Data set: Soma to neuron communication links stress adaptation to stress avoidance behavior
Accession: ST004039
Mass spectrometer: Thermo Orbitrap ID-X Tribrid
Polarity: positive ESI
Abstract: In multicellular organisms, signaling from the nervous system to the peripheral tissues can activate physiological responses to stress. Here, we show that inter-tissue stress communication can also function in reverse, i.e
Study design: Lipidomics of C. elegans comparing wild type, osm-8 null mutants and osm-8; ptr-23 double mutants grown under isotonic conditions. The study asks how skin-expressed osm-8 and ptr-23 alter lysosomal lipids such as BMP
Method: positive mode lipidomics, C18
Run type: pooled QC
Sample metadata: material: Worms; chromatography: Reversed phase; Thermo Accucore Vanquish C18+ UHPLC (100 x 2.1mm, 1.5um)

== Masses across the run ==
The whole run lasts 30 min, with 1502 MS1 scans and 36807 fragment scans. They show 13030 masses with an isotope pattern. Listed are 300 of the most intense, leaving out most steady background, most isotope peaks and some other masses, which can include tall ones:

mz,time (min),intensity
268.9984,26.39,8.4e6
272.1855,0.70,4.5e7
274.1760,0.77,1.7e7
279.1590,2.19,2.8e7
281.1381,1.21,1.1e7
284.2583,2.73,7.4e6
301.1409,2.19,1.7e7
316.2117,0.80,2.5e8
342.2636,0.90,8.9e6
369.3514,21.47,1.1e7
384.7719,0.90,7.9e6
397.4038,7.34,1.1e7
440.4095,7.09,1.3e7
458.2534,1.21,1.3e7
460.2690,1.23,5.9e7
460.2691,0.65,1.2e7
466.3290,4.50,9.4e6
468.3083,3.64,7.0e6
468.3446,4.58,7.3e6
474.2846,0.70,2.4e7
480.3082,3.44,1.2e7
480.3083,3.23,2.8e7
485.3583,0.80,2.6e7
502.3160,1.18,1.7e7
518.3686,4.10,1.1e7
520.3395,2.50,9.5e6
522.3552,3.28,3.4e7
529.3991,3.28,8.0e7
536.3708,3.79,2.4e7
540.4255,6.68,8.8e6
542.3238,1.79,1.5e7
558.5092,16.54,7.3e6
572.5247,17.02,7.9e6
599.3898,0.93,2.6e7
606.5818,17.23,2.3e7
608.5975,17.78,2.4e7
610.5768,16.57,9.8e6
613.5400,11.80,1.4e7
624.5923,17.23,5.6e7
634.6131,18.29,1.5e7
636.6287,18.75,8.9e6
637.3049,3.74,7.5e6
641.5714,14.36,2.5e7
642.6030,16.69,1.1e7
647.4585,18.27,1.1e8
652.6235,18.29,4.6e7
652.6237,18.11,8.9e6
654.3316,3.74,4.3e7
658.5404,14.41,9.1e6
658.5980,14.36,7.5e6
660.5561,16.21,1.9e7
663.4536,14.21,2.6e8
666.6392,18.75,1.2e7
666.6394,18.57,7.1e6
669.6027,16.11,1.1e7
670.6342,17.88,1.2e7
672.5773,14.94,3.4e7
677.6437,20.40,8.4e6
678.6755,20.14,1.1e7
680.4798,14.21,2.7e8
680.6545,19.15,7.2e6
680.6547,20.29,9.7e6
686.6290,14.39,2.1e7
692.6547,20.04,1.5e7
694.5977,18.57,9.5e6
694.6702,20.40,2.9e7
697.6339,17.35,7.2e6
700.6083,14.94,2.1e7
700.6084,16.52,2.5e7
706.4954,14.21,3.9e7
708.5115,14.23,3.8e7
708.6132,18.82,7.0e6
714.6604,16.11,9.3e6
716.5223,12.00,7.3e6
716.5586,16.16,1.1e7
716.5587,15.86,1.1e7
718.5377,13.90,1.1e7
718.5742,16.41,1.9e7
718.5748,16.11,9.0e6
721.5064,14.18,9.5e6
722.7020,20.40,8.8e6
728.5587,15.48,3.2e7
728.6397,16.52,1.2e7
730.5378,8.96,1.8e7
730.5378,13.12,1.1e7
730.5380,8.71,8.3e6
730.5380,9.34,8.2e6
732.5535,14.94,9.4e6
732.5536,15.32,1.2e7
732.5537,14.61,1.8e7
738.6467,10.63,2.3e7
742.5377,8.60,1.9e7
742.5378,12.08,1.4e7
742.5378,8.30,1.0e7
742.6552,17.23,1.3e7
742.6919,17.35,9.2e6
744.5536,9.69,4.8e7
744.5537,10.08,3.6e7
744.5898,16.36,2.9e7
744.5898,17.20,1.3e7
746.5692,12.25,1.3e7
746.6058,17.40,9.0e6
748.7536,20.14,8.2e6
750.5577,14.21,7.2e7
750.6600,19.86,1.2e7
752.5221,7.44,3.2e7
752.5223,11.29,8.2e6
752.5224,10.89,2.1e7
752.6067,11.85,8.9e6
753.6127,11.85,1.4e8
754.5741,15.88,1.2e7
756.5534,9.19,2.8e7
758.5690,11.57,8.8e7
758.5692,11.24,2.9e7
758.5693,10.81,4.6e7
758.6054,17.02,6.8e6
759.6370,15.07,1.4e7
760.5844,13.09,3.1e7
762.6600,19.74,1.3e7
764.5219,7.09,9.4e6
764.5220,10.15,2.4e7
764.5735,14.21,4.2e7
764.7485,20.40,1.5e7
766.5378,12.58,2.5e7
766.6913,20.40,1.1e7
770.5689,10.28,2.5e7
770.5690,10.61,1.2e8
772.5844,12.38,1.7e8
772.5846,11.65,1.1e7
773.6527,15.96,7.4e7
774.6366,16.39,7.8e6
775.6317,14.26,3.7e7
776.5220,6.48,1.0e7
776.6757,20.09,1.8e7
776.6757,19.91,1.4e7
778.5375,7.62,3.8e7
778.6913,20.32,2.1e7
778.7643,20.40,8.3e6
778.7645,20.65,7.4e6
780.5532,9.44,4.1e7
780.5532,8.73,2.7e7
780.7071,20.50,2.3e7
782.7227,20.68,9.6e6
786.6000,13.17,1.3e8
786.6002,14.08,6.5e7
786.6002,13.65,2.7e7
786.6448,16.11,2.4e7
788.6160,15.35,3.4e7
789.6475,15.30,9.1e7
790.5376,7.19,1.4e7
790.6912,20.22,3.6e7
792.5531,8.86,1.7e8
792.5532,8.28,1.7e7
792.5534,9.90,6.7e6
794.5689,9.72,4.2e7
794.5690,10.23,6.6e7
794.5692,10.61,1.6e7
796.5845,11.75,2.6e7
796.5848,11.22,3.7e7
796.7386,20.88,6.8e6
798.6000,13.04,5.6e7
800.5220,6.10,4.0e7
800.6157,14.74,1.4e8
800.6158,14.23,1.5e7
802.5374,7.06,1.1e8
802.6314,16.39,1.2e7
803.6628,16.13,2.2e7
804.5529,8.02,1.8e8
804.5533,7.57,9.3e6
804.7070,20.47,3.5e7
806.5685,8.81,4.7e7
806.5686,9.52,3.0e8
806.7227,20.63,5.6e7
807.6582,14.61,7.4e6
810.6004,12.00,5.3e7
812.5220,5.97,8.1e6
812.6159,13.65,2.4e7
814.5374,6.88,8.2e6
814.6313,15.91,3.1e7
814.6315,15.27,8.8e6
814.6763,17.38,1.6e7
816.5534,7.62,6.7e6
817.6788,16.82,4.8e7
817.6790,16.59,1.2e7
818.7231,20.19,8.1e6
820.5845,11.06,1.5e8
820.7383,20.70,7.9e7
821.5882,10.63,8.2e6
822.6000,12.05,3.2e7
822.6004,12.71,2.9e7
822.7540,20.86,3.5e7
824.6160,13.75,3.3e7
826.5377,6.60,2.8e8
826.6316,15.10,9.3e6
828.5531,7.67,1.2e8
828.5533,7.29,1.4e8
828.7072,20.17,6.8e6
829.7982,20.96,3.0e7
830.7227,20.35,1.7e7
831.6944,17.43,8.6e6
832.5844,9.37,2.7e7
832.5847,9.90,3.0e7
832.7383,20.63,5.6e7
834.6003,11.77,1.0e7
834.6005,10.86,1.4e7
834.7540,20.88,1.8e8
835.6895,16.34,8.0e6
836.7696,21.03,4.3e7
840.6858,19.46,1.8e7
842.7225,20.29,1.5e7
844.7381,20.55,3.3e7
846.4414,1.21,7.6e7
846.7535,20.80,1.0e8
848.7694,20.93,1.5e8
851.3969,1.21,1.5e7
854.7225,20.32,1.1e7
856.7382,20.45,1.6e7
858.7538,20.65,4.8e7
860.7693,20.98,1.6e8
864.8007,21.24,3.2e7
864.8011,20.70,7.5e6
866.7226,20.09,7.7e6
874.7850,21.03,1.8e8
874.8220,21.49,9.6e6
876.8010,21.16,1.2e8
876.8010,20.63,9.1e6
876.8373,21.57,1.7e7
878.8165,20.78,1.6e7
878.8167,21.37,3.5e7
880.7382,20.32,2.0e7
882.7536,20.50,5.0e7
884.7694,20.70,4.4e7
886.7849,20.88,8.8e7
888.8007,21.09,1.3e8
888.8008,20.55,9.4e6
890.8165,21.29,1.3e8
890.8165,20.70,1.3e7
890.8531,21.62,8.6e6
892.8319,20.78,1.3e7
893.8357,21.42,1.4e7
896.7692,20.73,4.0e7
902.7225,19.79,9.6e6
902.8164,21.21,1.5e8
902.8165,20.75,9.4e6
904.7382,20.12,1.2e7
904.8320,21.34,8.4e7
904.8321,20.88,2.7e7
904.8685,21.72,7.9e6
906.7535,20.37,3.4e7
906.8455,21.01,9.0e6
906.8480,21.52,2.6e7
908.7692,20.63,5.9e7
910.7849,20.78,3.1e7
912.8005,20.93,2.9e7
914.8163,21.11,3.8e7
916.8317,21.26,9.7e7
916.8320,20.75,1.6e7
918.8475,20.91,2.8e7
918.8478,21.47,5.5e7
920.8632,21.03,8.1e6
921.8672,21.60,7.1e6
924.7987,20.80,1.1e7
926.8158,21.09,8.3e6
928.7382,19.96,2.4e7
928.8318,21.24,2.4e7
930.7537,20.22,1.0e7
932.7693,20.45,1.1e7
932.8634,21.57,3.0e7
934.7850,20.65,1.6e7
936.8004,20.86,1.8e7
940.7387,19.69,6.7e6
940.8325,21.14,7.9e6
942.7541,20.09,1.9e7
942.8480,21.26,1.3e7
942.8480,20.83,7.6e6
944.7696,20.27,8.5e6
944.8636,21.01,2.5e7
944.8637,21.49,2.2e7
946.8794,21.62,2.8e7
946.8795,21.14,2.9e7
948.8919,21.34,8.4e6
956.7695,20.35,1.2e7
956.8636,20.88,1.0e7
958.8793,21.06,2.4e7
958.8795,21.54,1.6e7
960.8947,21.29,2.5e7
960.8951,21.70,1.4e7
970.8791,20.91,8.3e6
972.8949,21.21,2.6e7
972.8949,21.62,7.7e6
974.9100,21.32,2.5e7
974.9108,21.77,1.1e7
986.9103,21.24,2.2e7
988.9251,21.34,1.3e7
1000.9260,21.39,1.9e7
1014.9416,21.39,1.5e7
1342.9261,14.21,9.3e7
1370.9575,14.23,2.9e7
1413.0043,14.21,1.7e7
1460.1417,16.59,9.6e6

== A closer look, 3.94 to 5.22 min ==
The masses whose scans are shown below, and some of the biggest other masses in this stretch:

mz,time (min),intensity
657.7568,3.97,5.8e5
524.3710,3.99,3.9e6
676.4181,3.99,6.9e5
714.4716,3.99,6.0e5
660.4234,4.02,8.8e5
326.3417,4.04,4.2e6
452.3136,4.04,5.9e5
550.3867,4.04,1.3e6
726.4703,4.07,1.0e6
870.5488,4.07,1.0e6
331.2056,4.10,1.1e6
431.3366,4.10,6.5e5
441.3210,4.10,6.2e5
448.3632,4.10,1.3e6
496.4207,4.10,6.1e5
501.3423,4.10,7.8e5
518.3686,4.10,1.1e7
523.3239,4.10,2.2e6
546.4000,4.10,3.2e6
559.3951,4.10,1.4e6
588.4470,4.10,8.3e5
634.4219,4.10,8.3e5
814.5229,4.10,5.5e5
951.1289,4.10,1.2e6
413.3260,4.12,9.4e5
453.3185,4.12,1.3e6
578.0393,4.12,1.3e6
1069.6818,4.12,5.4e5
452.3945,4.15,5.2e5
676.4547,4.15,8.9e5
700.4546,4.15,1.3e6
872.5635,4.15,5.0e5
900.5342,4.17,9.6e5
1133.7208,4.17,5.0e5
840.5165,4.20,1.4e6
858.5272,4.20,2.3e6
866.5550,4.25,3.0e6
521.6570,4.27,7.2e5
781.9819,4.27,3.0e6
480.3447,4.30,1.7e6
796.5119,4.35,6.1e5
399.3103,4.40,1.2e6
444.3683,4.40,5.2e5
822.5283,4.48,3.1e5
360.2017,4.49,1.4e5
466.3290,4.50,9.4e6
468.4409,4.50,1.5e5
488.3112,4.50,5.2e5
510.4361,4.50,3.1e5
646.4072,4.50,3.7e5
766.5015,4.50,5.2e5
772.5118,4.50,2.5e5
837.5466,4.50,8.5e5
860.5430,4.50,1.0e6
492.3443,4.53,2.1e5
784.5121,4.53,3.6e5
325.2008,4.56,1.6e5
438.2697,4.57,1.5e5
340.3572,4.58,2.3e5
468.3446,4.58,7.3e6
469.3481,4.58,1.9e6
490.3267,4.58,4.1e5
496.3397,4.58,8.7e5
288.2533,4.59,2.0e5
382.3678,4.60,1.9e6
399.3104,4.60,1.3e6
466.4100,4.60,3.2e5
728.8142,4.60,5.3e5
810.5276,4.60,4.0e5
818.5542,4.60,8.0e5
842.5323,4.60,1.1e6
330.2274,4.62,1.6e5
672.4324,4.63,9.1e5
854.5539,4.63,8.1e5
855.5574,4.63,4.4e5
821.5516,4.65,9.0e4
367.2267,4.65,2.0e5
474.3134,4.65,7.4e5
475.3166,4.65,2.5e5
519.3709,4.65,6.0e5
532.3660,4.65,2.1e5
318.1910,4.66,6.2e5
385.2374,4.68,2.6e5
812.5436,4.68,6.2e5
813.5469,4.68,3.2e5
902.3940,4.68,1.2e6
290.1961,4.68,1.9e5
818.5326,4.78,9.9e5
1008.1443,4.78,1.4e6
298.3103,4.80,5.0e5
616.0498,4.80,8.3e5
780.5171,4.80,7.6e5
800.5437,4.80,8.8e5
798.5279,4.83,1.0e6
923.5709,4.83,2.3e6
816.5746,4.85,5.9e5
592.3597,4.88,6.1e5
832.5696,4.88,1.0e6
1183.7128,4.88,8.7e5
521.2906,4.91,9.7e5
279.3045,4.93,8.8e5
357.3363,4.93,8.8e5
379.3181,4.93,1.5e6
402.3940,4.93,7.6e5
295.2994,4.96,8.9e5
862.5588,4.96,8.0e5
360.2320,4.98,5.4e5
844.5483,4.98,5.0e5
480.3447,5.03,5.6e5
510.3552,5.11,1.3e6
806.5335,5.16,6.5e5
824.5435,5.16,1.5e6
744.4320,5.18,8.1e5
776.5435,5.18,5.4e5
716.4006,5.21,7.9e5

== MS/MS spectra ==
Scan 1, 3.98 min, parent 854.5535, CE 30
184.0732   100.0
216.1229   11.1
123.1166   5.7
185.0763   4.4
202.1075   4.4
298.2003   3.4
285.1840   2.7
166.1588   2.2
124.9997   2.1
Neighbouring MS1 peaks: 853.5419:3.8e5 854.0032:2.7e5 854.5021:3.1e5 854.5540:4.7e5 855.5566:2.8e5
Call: Tentative composition C46H81NO11P+. The spectrum may be mixed.
Fragment ions:
m/z 216.1229 C10H18NO4+
m/z 202.1075 C9H16NO4+
m/z 184.0732 C5H15NO4P+
m/z 123.1166 C9H15+

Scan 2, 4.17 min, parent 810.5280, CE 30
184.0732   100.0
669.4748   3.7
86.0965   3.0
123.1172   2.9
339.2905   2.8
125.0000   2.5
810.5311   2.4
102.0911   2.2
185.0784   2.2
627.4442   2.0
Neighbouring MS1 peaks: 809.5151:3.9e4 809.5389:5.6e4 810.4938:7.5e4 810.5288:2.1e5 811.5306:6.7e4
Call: C44H77NO10P+; most likely C44H76NO10P as [M+H]+. No structure assigned.
Fragment ions:
m/z 810.5311 C44H77NO10P+ (precursor)
m/z 184.0732 C5H15NO4P+
Possible structures (probability):
CCCCCCCCCCCCCCCC(=O)OCC(COP(=O)([O-])OCC[N+](C)(C)C)OC(=O)CCCC=CCC1C=CC(=O)C1=CC1OC1CCCCC as [M+H]+ (4%)
CCCCCC=CC=CC(=O)CCCCCCCC(=O)OC(COC(=O)CCCCCCCCc1oc(CCC)c(C)c1C)COP(=O)(O)OCC[N+](C)(C)C as [M+H]+ (3%)
CCC=CCC(O)C=CC=CCCCCCCCC(=O)OC(COC(=O)CCCCCCCCc1oc(CCC)c(C)c1C)COP(=O)(O)OCC[N+](C)(C)C as [M+H]+ (3%)
CCC=CCC(O)C=CC=CCCCCCCCC(=O)OCC(COP(=O)(O)OCC[N+](C)(C)C)OC(=O)CCCCCCCCc1oc(CCC)c(C)c1C as [M+H]+ (3%)
none of these (87%)

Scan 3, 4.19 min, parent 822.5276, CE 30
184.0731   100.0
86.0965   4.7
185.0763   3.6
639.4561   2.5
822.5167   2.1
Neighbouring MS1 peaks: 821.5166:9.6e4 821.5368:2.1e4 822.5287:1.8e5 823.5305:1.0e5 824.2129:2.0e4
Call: Tentative composition C45H77NO10P+.
Fragment ions:
m/z 822.5167 C45H77NO10P+ (precursor)
m/z 184.0731 C5H15NO4P+
m/z 86.0965 C5H12N+

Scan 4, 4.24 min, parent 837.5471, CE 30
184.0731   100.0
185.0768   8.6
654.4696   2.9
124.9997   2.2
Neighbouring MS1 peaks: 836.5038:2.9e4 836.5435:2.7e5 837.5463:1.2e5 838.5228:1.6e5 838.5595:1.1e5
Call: Tentatively CCCc1oc(CCCCCCCCC(=O)OCC(COP(=O)([O-])OCC[N+](C)(C)C)OC(=O)CCCC=CCC=CCC=CCC=CCCCCCO)c(C)c1C or a related isomer (C46H78NO10P, [M+H]+). Class: Glycerophospholipids. The selected precursor is its M+1 isotope peak.

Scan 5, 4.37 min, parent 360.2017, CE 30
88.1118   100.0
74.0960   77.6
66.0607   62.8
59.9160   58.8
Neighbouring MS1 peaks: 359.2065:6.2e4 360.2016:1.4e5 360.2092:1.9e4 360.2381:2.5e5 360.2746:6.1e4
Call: Tentative composition C17H30NO7+. This ion alone may not settle the call. The spectrum may be mixed.
Fragment ions:
m/z 88.1118 C5H14N+
m/z 74.0960 C4H12N+

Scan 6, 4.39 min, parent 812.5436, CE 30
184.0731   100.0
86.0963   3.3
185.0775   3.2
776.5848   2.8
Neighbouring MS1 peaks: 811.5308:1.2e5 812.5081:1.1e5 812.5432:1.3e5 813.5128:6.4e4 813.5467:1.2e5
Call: Tentative composition C44H79NO10P+. Class: Glycerophospholipids.
Fragment ions:
m/z 184.0731 C5H15NO4P+

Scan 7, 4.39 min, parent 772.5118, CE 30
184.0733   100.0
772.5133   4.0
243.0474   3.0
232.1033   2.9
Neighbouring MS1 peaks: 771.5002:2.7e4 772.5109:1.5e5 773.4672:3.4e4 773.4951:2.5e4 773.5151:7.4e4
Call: Likely the lipid PS 35:3 (C41H74NO10P, [M+H]+).
Fragment ions:
m/z 772.5133 C41H75NO10P+ (precursor)
m/z 184.0733 C5H15NO4P+

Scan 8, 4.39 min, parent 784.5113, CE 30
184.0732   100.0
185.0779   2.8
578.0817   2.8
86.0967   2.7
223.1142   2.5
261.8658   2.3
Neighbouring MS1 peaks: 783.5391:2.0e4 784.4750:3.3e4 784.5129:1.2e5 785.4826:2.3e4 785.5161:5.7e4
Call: A weak lead: PC 34:5;O2, C42H74NO10P, [M+H]+.
Fragment ions:
m/z 184.0732 C5H15NO4P+

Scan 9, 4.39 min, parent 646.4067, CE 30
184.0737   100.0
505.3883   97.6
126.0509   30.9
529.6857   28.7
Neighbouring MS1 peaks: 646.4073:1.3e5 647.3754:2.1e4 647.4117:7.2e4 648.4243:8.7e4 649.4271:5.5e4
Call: Tentative composition C33H61NO9P+. A better scan would help confirm this.
Fragment ions:
m/z 505.3883 C31H53O5+
m/z 184.0737 C5H15NO4P+

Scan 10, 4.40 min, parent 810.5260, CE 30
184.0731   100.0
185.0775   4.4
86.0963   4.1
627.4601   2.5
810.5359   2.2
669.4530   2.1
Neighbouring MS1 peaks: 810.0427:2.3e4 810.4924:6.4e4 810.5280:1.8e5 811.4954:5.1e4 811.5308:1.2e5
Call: C44H77NO10P+; most likely C44H76NO10P as [M+H]+. No structure assigned.
Fragment ions:
m/z 810.5359 C44H77NO10P+ (precursor)
m/z 184.0731 C5H15NO4P+
m/z 86.0963 C5H12N+
Possible structures (probability):
CCCCCCCCCCCCCCCC(=O)OCC(COP(=O)([O-])OCC[N+](C)(C)C)OC(=O)CCCC=CCC1C=CC(=O)C1=CC1OC1CCCCC as [M+H]+ (4%)
CCCCCC=CC=CC(=O)CCCCCCCC(=O)OC(COC(=O)CCCCCCCCc1oc(CCC)c(C)c1C)COP(=O)(O)OCC[N+](C)(C)C as [M+H]+ (3%)
CCC=CCC(O)C=CC=CCCCCCCCC(=O)OC(COC(=O)CCCCCCCCc1oc(CCC)c(C)c1C)COP(=O)(O)OCC[N+](C)(C)C as [M+H]+ (3%)
CCC=CCC(O)C=CC=CCCCCCCCC(=O)OCC(COP(=O)(O)OCC[N+](C)(C)C)OC(=O)CCCCCCCCc1oc(CCC)c(C)c1C as [M+H]+ (3%)
none of these (87%)

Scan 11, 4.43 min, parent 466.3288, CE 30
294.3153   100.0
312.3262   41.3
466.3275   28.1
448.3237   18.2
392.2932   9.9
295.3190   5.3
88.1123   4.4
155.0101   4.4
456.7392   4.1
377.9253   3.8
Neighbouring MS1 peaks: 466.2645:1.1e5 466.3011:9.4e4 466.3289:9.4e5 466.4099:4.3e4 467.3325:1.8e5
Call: C23H49NO6P+; most likely C23H48NO6P as [M+H]+. No structure assigned. Class: Glycerophospholipids.
Fragment ions:
m/z 466.3275 C23H49NO6P+ (precursor)
m/z 312.3262 C20H42NO+
m/z 294.3153 C20H40N+
m/z 155.0101 C3H8O5P+
m/z 88.1123 C5H14N+

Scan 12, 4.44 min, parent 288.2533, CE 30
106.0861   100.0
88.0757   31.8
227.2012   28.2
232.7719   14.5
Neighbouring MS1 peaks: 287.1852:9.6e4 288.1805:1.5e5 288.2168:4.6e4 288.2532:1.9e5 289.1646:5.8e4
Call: [M+H]+ of C16H33NO3: Lauryl diethanolamide, CCCCCCCCCCCC(=O)N(CCO)CCO, or an isomer much like it. Class: Fatty Acyls.
Fragment ions:
m/z 106.0861 C4H12NO2+
m/z 88.0757 C4H10NO+
Possible structures for C16H33NO3 [M+H]+ (probability):
Lauryl diethanolamide, CCCCCCCCCCCC(=O)N(CCO)CCO (16%)
none of these (84%)

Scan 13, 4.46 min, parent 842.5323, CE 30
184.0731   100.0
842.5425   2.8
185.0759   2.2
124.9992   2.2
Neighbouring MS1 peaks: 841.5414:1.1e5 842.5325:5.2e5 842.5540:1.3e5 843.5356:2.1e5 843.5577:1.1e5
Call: Composition C46H78NNaO9P+; not identified further. This ion alone may not settle the call.

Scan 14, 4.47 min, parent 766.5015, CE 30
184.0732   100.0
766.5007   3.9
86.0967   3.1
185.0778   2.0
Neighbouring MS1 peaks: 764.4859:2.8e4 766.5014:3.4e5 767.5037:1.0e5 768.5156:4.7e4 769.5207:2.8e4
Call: A weak lead: PC 34:6;O, C42H72NO9P, [M+H]+.
Fragment ions:
m/z 766.5007 C42H73NO9P+ (precursor)
m/z 184.0732 C5H15NO4P+

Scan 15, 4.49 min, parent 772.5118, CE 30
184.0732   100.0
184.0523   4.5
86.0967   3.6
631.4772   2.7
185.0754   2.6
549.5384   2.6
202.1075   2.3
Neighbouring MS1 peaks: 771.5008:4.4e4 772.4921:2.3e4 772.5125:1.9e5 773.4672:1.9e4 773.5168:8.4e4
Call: [M+H]+ of PS 35:3, C41H74NO10P.
Fragment ions:
m/z 184.0732 C5H15NO4P+

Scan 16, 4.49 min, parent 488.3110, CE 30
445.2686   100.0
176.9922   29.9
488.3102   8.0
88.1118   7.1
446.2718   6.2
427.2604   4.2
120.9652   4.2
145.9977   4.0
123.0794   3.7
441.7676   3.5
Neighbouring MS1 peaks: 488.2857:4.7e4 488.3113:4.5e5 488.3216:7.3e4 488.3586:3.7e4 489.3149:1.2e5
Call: Appears at about the same time as scan 11, and the two masses fit one molecule, C23H48NO6P, as [M+H]+ there and [M+Na]+ here. Likely the lipid LPE O-18:1 (C23H48NO6P, [M+Na]+).
Fragment ions:
m/z 488.3102 C23H48NNaO6P+ (precursor)
m/z 445.2686 C21H43NaO6P+ (C2H5N lost)
m/z 176.9922 C3H7NaO5P+
m/z 88.1118 C5H14N+

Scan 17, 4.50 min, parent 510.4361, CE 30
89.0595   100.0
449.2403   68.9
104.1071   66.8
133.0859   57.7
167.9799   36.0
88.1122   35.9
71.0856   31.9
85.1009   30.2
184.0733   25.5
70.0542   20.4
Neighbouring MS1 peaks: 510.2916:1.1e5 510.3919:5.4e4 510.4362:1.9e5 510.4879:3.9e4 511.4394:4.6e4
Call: Tentative composition C27H60NO7+. The spectrum may be mixed.
Fragment ions:
m/z 85.1009 C6H13+
m/z 71.0856 C5H11+

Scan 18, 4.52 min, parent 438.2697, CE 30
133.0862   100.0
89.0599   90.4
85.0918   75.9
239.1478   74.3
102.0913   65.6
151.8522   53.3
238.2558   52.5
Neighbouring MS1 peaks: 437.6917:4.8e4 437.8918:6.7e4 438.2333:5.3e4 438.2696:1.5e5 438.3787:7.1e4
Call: Tentative composition C20H40NO9+. This ion alone may not settle the call. The spectrum may be mixed.
Fragment ions:
m/z 239.1478 C10H23O6+
m/z 133.0862 C6H13O3+
m/z 102.0913 C5H12NO+
m/z 89.0599 C4H9O2+

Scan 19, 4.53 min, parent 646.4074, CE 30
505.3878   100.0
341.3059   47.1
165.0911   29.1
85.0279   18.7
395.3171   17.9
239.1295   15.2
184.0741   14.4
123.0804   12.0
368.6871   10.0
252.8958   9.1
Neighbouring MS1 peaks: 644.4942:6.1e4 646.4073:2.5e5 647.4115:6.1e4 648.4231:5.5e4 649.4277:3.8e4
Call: Tentative composition C33H61NO9P+. Class: Glycerophospholipids.
Fragment ions:
m/z 505.3878 C31H53O5+
m/z 239.1295 C16H17NO+•
m/z 165.0911 C10H13O2+
m/z 123.0804 C8H11O+
m/z 85.0279 C4H5O2+

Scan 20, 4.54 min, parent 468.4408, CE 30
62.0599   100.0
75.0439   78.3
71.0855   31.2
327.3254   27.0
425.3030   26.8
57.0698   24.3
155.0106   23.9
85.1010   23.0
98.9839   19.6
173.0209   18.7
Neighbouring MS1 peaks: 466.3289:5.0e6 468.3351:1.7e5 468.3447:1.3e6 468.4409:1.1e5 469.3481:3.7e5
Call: Ranked ion formulas (unconfirmed): C29H58NO3+ 0.62. If C29H58NO3+: fragments: 327.3254 C21H43O2+, 85.1010 C6H13+, 75.0439 C3H7O2+, 71.0855 C5H11+, 62.0599 C2H8NO+, 57.0698 C4H9+. The spectrum may be mixed.

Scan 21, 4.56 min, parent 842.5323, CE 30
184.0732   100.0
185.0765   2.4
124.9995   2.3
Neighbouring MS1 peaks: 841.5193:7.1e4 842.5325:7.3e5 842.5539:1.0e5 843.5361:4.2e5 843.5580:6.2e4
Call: Tentative composition C46H78NNaO9P+. Class: Glycerophospholipids. This ion alone may not settle the call.

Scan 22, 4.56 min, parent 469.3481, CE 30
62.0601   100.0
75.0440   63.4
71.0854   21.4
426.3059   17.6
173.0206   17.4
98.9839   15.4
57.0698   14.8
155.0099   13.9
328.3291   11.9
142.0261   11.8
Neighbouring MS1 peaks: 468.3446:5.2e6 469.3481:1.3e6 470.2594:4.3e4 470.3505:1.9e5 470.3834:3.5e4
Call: A weak lead: LPE O-18:0, C23H50NO6P, [M+H]+. The selected precursor is its M+1 isotope peak.

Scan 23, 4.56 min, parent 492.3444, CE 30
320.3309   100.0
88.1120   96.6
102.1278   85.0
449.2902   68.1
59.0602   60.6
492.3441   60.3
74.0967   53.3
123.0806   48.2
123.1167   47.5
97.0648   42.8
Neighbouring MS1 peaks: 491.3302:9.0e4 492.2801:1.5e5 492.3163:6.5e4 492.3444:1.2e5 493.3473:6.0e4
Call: Composition C25H51NO6P+; not identified further. Class: Glycerophospholipids. A better scan would help confirm this. The spectrum may be mixed.
Fragment ions:
m/z 492.3441 C25H51NO6P+ (precursor)
m/z 320.3309 C22H42N+
m/z 123.1167 C9H15+
m/z 123.0806 C8H11O+
m/z 102.1278 C6H16N+
m/z 97.0648 C6H9O+
m/z 88.1120 C5H14N+
m/z 74.0967 C4H12N+

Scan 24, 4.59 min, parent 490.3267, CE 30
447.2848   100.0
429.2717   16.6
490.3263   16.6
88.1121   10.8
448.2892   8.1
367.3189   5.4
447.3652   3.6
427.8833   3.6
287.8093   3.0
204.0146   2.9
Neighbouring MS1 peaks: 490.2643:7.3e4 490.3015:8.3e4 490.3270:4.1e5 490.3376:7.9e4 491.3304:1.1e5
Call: Likely the lipid LPE O-18:0 (C23H50NO6P, [M+Na]+).
Fragment ions:
m/z 490.3263 C23H50NNaO6P+ (precursor)
m/z 447.2848 C21H45NaO6P+ (C2H5N lost)
m/z 88.1121 C5H14N+

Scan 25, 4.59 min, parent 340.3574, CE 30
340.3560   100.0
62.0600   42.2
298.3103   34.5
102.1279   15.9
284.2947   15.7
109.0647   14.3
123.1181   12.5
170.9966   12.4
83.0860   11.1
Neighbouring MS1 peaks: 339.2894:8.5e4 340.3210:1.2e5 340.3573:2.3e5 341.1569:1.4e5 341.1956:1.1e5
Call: Composition C22H46NO+; not identified further.
Fragment ions:
m/z 340.3560 C22H46NO+ (precursor)
m/z 298.3103 C19H40NO+ (C3H6 lost)
m/z 284.2947 C18H38NO+ (C4H8 lost)
m/z 102.1279 C6H16N+
m/z 83.0860 C6H11+
m/z 62.0600 C2H8NO+
Possible structures for C22H45NO [M+H]+ (probability):
N,N-di(propan-2-yl)hexadecanamide, CCCCCCCCCCCCCCCC(=O)N(C(C)C)C(C)C (8%)
N-hexylhexadecanamide, CCCCCCCCCCCCCCCC(=O)NCCCCCC (7%)
none of these (85%)

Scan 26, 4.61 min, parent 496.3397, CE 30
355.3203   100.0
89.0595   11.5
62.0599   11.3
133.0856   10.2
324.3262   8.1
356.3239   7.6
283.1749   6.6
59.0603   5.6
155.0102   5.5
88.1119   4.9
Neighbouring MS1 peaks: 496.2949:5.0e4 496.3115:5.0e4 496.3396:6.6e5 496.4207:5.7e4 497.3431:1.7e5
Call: Level 3: LPE 19:0 | C24H50NO7P | [M+H]+.
Fragment ions:
m/z 355.3203 C22H43O3+
m/z 324.3262 C21H42NO+
m/z 155.0102 C3H8O5P+
m/z 88.1119 C5H14N+
m/z 62.0599 C2H8NO+

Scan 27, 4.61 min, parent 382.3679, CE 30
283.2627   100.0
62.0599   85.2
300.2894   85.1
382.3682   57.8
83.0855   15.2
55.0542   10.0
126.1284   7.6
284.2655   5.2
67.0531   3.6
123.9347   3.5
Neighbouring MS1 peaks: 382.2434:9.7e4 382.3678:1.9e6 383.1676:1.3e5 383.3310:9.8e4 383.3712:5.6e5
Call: [M+H]+ of NAE 22:1, C24H47NO2 (rule-based lipid annotation). Double-bond position and branching are not determined.
Fragment ions:
m/z 382.3682 C24H48NO2+ (precursor)
m/z 300.2894 C18H38NO2+ (C6H10 lost)
m/z 283.2627 C18H35O2+ (C6H13N lost)
m/z 126.1284 C8H16N+
m/z 83.0855 C6H11+
m/z 62.0599 C2H8NO+
m/z 55.0542 C4H7+

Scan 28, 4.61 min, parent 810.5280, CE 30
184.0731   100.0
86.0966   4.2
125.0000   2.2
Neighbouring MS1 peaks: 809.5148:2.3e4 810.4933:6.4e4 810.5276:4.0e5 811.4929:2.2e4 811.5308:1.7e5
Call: Composition C44H77NO10P+; not identified further. Class: Glycerophospholipids.
Fragment ions:
m/z 184.0731 C5H15NO4P+
m/z 86.0966 C5H12N+
Possible structures (probability):
PC(DiMe(9,3)/DiMe(9,3)), CCCc1oc(CCCCCCCCC(=O)OCC(COP(=O)(O)OCC[N+](C)(C)C)OC(=O)CCCCCCCCc2oc(CCC)c(C)c2C)c(C)c1C as [M]+ (16%)
CCCCCC(=O)C=CC=CCCCCCCCC(=O)OCC(COP(=O)(O)OCC[N+](C)(C)C)OC(=O)CCCCCCCCc1oc(CCC)c(C)c1C as [M+H]+ (5%)
CCCCCC(=O)C=CC=CCCCCCCCC(=O)OC(COC(=O)CCCCCCCCc1oc(CCC)c(C)c1C)COP(=O)(O)OCC[N+](C)(C)C as [M+H]+ (5%)
CCCCCC=CCC1C=CC(=O)C1=CC1OC1CCCC(=O)OC(COC(=O)CCCCCCCCCCCCCCC)COP(=O)(O)OCC[N+](C)(C)C as [M]+ (4%)
CCC=CCC=CC=CC(O)CCCCCCCC(=O)OC(COC(=O)CCCCCCCCc1oc(CCC)c(C)c1C)COP(=O)(O)OCC[N+](C)(C)C as [M+H]+ (4%)
none of these (66%)

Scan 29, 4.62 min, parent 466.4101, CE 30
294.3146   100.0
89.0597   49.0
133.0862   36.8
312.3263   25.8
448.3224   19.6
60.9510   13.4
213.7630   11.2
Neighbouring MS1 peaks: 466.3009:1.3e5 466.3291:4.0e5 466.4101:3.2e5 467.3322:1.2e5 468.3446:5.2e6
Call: Tentative composition C25H56NO6+. The spectrum may be mixed.

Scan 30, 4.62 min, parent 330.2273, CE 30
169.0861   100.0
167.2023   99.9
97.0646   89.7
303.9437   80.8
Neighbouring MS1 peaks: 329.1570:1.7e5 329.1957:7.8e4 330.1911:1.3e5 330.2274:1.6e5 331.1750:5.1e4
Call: Composition C17H32NO5+; not identified further.
Fragment ions:
m/z 169.0861 C9H13O3+
m/z 97.0646 C6H9O+

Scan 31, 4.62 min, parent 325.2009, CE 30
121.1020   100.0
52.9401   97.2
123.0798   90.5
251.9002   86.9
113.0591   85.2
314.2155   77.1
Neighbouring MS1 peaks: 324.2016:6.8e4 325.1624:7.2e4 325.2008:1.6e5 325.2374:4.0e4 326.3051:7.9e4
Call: Composition C18H29O5+; not identified further. A better scan would help confirm this. The spectrum may be mixed.

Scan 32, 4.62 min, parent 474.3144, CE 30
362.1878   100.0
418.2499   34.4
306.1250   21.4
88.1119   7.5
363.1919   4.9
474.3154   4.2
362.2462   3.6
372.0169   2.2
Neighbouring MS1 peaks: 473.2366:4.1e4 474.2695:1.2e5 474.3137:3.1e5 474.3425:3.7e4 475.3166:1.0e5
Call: Tentative composition C28H45NO3P+. Class: Benzene and substituted derivatives.
Fragment ions:
m/z 474.3154 C28H45NO3P+ (precursor)
m/z 418.2499 C24H37NO3P+ (C4H8 lost)
m/z 362.1878 C20H29NO3P+
m/z 306.1250 C16H21NO3P+
m/z 88.1119 C5H14N+
Possible structures for C28H44NO3P [M+H]+ (probability):
CC(C)(C)c1ccc(OP(N)(=O)Oc2ccc(C(C)(C)C)cc2C(C)(C)C)c(C(C)(C)C)c1 (in silico) (18%)
none of these (82%)

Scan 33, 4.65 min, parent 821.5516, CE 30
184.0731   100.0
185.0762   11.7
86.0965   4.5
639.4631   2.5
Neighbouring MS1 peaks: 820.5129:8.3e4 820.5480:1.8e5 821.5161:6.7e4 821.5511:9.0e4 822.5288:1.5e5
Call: Likely the lipid PC 38:7;O (C46H78NO9P, [M+H]+). The selected precursor is its M+1 isotope peak.

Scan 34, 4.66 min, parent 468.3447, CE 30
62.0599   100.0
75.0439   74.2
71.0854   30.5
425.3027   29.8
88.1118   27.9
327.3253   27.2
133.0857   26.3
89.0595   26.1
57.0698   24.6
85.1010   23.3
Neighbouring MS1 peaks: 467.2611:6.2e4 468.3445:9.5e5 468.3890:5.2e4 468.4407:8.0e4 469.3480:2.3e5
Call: Elutes with scan 24, and the two masses fit one molecule, C23H50NO6P, as [M+Na]+ there and [M+H]+ here. So this ion is probably C23H51NO6P+.
Fragment ions:
m/z 425.3027 C21H46O6P+ (C2H5N lost)
m/z 327.3253 C21H43O2+
m/z 88.1118 C5H14N+
m/z 85.1010 C6H13+
m/z 75.0439 C3H7O2+
m/z 71.0854 C5H11+
m/z 62.0599 C2H8NO+
m/z 57.0698 C4H9+

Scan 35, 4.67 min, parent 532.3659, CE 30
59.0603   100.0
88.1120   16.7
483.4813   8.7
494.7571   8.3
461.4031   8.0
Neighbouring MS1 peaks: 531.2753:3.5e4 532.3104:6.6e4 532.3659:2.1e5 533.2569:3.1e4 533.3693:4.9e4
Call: Low-mass fragments fit 88.1120 C5H14N+, 59.0603 C2H7N2+.

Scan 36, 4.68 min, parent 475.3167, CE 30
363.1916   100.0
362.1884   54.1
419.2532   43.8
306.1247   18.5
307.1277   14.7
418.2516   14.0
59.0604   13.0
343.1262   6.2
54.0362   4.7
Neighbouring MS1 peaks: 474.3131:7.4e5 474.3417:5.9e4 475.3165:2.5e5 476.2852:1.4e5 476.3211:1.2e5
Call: Tentative composition C28H45NO3P+. The selected precursor is its M+1 isotope peak.

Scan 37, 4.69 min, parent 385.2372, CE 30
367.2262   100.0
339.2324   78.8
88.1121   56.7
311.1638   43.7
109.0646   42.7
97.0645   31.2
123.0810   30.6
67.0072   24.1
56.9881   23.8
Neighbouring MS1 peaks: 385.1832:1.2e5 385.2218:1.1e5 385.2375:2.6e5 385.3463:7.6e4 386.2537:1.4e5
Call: Tentative composition C24H33O4+. A better scan would help confirm this. The spectrum may be mixed.
Fragment ions:
m/z 367.2262 C24H31O3+ (H2O lost)
m/z 311.1638 C20H23O3+ (C4H10O lost)
m/z 123.0810 C8H11O+
m/z 109.0646 C7H9O+
m/z 97.0645 C6H9O+

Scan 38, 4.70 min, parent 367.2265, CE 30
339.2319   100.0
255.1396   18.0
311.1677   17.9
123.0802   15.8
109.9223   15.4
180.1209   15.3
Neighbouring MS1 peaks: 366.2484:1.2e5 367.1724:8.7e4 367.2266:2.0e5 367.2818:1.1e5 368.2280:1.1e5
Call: Tentative composition C24H31O3+. A better scan would help confirm this. The spectrum may be mixed.
Fragment ions:
m/z 339.2319 C23H31O2+ (CO lost)
m/z 123.0802 C8H11O+

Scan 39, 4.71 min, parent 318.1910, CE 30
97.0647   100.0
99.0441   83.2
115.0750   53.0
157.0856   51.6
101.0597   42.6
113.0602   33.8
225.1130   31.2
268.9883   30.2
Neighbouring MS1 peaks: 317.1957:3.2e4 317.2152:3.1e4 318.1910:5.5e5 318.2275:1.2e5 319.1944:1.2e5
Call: C15H28NO6+; most likely C15H24O6 as [M+NH4]+. No structure assigned.
Fragment ions:
m/z 157.0856 C8H13O3+
m/z 115.0750 C6H11O2+
m/z 113.0602 C6H9O2+
m/z 101.0597 C5H9O2+
m/z 99.0441 C5H7O2+
m/z 97.0647 C6H9O+

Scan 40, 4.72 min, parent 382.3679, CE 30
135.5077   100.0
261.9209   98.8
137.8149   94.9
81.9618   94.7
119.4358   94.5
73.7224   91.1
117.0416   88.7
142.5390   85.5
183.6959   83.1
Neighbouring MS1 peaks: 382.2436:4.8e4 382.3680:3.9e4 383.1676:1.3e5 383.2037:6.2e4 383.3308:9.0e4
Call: Tentative composition C24H48NO2+. A better scan would help confirm this. Some main peaks are unassigned, so the spectrum may be mixed. The spectrum may be mixed.

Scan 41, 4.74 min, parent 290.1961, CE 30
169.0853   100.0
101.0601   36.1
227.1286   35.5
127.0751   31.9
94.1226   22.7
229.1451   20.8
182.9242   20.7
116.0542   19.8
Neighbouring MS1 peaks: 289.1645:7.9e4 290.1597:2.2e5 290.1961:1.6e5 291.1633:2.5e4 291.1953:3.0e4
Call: Tentative composition C14H28NO5+. A better scan would help confirm this. The spectrum may be mixed.

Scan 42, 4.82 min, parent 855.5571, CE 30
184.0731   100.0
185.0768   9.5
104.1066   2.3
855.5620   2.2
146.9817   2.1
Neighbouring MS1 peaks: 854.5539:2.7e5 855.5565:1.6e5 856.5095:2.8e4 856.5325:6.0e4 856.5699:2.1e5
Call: Tentative composition C46H81NO11P+. The selected precursor is its M+1 isotope peak.

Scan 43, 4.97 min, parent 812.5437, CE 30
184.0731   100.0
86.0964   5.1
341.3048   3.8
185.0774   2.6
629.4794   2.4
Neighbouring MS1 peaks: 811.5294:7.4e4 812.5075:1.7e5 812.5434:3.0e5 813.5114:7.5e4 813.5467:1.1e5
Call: Composition C44H79NO10P+; not identified further. Class: Glycerophospholipids.
Fragment ions:
m/z 184.0731 C5H15NO4P+
m/z 86.0964 C5H12N+

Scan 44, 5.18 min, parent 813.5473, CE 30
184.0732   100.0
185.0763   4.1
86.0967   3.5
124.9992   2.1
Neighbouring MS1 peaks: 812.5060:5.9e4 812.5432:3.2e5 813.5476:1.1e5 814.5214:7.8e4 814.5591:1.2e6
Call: Composition C44H79NO10P+; not identified further. Class: Glycerophospholipids. The selected precursor is its M+1 isotope peak.

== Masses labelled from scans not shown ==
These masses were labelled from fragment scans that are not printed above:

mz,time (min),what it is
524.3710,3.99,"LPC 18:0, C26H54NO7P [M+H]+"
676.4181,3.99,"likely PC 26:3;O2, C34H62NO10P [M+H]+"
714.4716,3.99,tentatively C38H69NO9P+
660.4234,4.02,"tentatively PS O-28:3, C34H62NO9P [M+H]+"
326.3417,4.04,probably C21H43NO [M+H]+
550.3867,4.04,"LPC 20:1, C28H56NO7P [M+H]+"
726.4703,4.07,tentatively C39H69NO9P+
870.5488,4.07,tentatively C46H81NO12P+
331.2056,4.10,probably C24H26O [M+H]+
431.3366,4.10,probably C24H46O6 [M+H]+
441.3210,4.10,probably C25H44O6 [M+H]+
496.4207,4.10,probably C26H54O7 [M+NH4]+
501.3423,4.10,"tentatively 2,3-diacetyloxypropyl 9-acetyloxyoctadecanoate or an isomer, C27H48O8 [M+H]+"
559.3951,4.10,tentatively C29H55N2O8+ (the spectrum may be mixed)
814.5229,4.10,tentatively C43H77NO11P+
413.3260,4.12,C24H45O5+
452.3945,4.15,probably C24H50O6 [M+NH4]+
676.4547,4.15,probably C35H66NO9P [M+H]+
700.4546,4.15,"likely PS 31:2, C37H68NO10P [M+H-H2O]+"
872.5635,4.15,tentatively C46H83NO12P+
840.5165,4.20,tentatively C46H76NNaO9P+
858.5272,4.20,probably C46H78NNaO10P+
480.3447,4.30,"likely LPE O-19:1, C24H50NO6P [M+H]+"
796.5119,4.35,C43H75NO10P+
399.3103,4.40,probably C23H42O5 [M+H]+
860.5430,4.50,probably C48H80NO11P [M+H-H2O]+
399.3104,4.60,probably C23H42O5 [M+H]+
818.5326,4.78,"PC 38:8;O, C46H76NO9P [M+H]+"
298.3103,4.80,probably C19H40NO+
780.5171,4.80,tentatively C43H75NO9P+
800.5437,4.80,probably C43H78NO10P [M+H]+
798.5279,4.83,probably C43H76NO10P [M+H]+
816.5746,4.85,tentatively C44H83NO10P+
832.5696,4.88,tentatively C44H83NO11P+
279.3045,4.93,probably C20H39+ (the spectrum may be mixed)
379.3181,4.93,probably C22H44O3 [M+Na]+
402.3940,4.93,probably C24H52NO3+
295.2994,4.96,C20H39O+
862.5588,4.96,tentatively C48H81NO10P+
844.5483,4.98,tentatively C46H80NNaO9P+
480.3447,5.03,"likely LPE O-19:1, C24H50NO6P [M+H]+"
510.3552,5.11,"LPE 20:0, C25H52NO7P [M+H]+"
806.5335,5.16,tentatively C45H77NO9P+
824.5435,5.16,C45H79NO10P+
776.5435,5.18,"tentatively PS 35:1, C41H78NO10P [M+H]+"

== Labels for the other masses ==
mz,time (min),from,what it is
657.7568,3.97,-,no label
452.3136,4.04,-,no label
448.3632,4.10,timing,probably [M+NH4]+ of the molecule that gives 431.3366 (C24H46O6)
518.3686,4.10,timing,probably [M+NH4]+ of the molecule that gives 501.3423 (C27H48O8)
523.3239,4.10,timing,probably [M+Na]+ of the molecule that gives 501.3423 (C27H48O8)
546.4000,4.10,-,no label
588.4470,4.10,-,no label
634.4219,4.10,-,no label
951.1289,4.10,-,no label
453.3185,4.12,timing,probably [M+Na]+ of the molecule that gives 431.3366 (C24H46O6)
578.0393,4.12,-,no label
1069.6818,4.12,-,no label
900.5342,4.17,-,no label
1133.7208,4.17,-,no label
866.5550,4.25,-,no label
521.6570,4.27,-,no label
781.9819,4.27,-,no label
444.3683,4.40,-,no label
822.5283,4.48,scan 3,tentatively C45H77NO10P+
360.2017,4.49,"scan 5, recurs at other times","tentatively C17H30NO7+ (the spectrum may be mixed) (perhaps background, or a peak's tail)"
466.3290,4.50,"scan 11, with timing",probably [M+H]+ of the molecule that gives 488.3112 (likely LPE O-18:1)
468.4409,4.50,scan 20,no label
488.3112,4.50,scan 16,"likely LPE O-18:1, C23H48NO6P [M+Na]+"
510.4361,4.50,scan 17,tentatively C27H60NO7+ (the spectrum may be mixed)
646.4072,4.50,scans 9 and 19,tentatively C33H61NO9P+
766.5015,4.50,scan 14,"tentatively PC 34:6;O, C42H72NO9P [M+H]+"
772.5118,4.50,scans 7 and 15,"likely PS 35:3, C41H74NO10P [M+H]+"
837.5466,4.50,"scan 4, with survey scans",probably an isotope peak of 836.5433
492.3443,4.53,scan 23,probably C25H51NO6P+ (the spectrum may be mixed)
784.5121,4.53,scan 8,"tentatively PC 34:5;O2, C42H74NO10P [M+H]+"
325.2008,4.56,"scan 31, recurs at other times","probably C18H29O5+ (the spectrum may be mixed) (perhaps background, or a peak's tail)"
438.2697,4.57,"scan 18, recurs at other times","tentatively C20H40NO9+ (the spectrum may be mixed) (perhaps background, or a peak's tail)"
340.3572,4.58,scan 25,C22H46NO+
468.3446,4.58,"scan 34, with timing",probably [M+H]+ of the molecule that gives 490.3267 (likely LPE O-18:0)
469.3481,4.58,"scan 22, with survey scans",probably an isotope peak of 468.3446
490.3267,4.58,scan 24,"likely LPE O-18:0, C23H50NO6P [M+Na]+"
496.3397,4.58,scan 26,"LPE 19:0, C24H50NO7P [M+H]+"
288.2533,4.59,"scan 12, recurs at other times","Lauryl diethanolamide or an isomer, C16H33NO3 [M+H]+, usually a lab contaminant (perhaps background, or a peak's tail)"
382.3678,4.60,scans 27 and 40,"NAE 22:1, C24H47NO2 [M+H]+"
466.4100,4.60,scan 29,tentatively C25H56NO6+ (the spectrum may be mixed)
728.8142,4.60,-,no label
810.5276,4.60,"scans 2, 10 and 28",probably C44H76NO10P [M+H]+
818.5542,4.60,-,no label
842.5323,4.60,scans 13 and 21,probably C46H78NNaO9P+
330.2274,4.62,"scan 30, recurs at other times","C17H32NO5+ (perhaps background, or a peak's tail)"
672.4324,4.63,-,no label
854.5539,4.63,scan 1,tentatively C46H81NO11P+ (the spectrum may be mixed)
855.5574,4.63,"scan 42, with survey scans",probably an isotope peak of 854.5539
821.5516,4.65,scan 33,perhaps an isotope peak of C46H79NO9P+
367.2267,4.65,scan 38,tentatively C24H31O3+ (the spectrum may be mixed)
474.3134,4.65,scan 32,tentatively C28H45NO3P+
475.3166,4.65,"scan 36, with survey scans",probably an isotope peak of 474.3134
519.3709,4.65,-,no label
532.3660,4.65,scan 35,no label
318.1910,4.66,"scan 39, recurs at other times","probably C15H24O6 [M+NH4]+ (perhaps background, or a peak's tail)"
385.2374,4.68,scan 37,tentatively C24H33O4+ (the spectrum may be mixed)
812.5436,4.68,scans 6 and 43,tentatively C44H79NO10P+
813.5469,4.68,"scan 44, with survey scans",probably an isotope peak of 812.5436
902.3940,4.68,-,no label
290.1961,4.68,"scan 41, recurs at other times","tentatively C14H28NO5+ (the spectrum may be mixed) (perhaps background, or a peak's tail)"
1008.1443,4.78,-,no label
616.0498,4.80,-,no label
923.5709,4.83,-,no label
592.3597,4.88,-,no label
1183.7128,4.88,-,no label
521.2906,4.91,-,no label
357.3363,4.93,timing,probably [M+H]+ of the molecule that gives 379.3181 (C22H44O3)
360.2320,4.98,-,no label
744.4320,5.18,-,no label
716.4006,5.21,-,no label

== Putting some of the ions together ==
- At 4.10 min, 3 masses probably come from one molecule, tentatively 2,3-diacetyloxypropyl 9-acetyloxyoctadecanoate or an isomer (C27H48O8): 501.3423 [M+H]+, 523.3239 [M+Na]+ and 518.3686 [M+NH4]+.
- At 4.10 min, 3 masses probably come from one molecule, C24H46O6: 431.3366 [M+H]+, 453.3185 [M+Na]+ and 448.3632 [M+NH4]+.
- At 4.50 min, 2 masses probably come from one molecule, likely LPE O-18:1 (C23H48NO6P): 488.3112 [M+Na]+ and 466.3290 [M+H]+.
- At 4.58 min, 2 masses probably come from one molecule, likely LPE O-18:0 (C23H50NO6P): 490.3267 [M+Na]+ and 468.3446 [M+H]+.
- At 4.93 min, 2 masses probably come from one molecule, C22H44O3: 379.3181 [M+Na]+ and 357.3363 [M+H]+.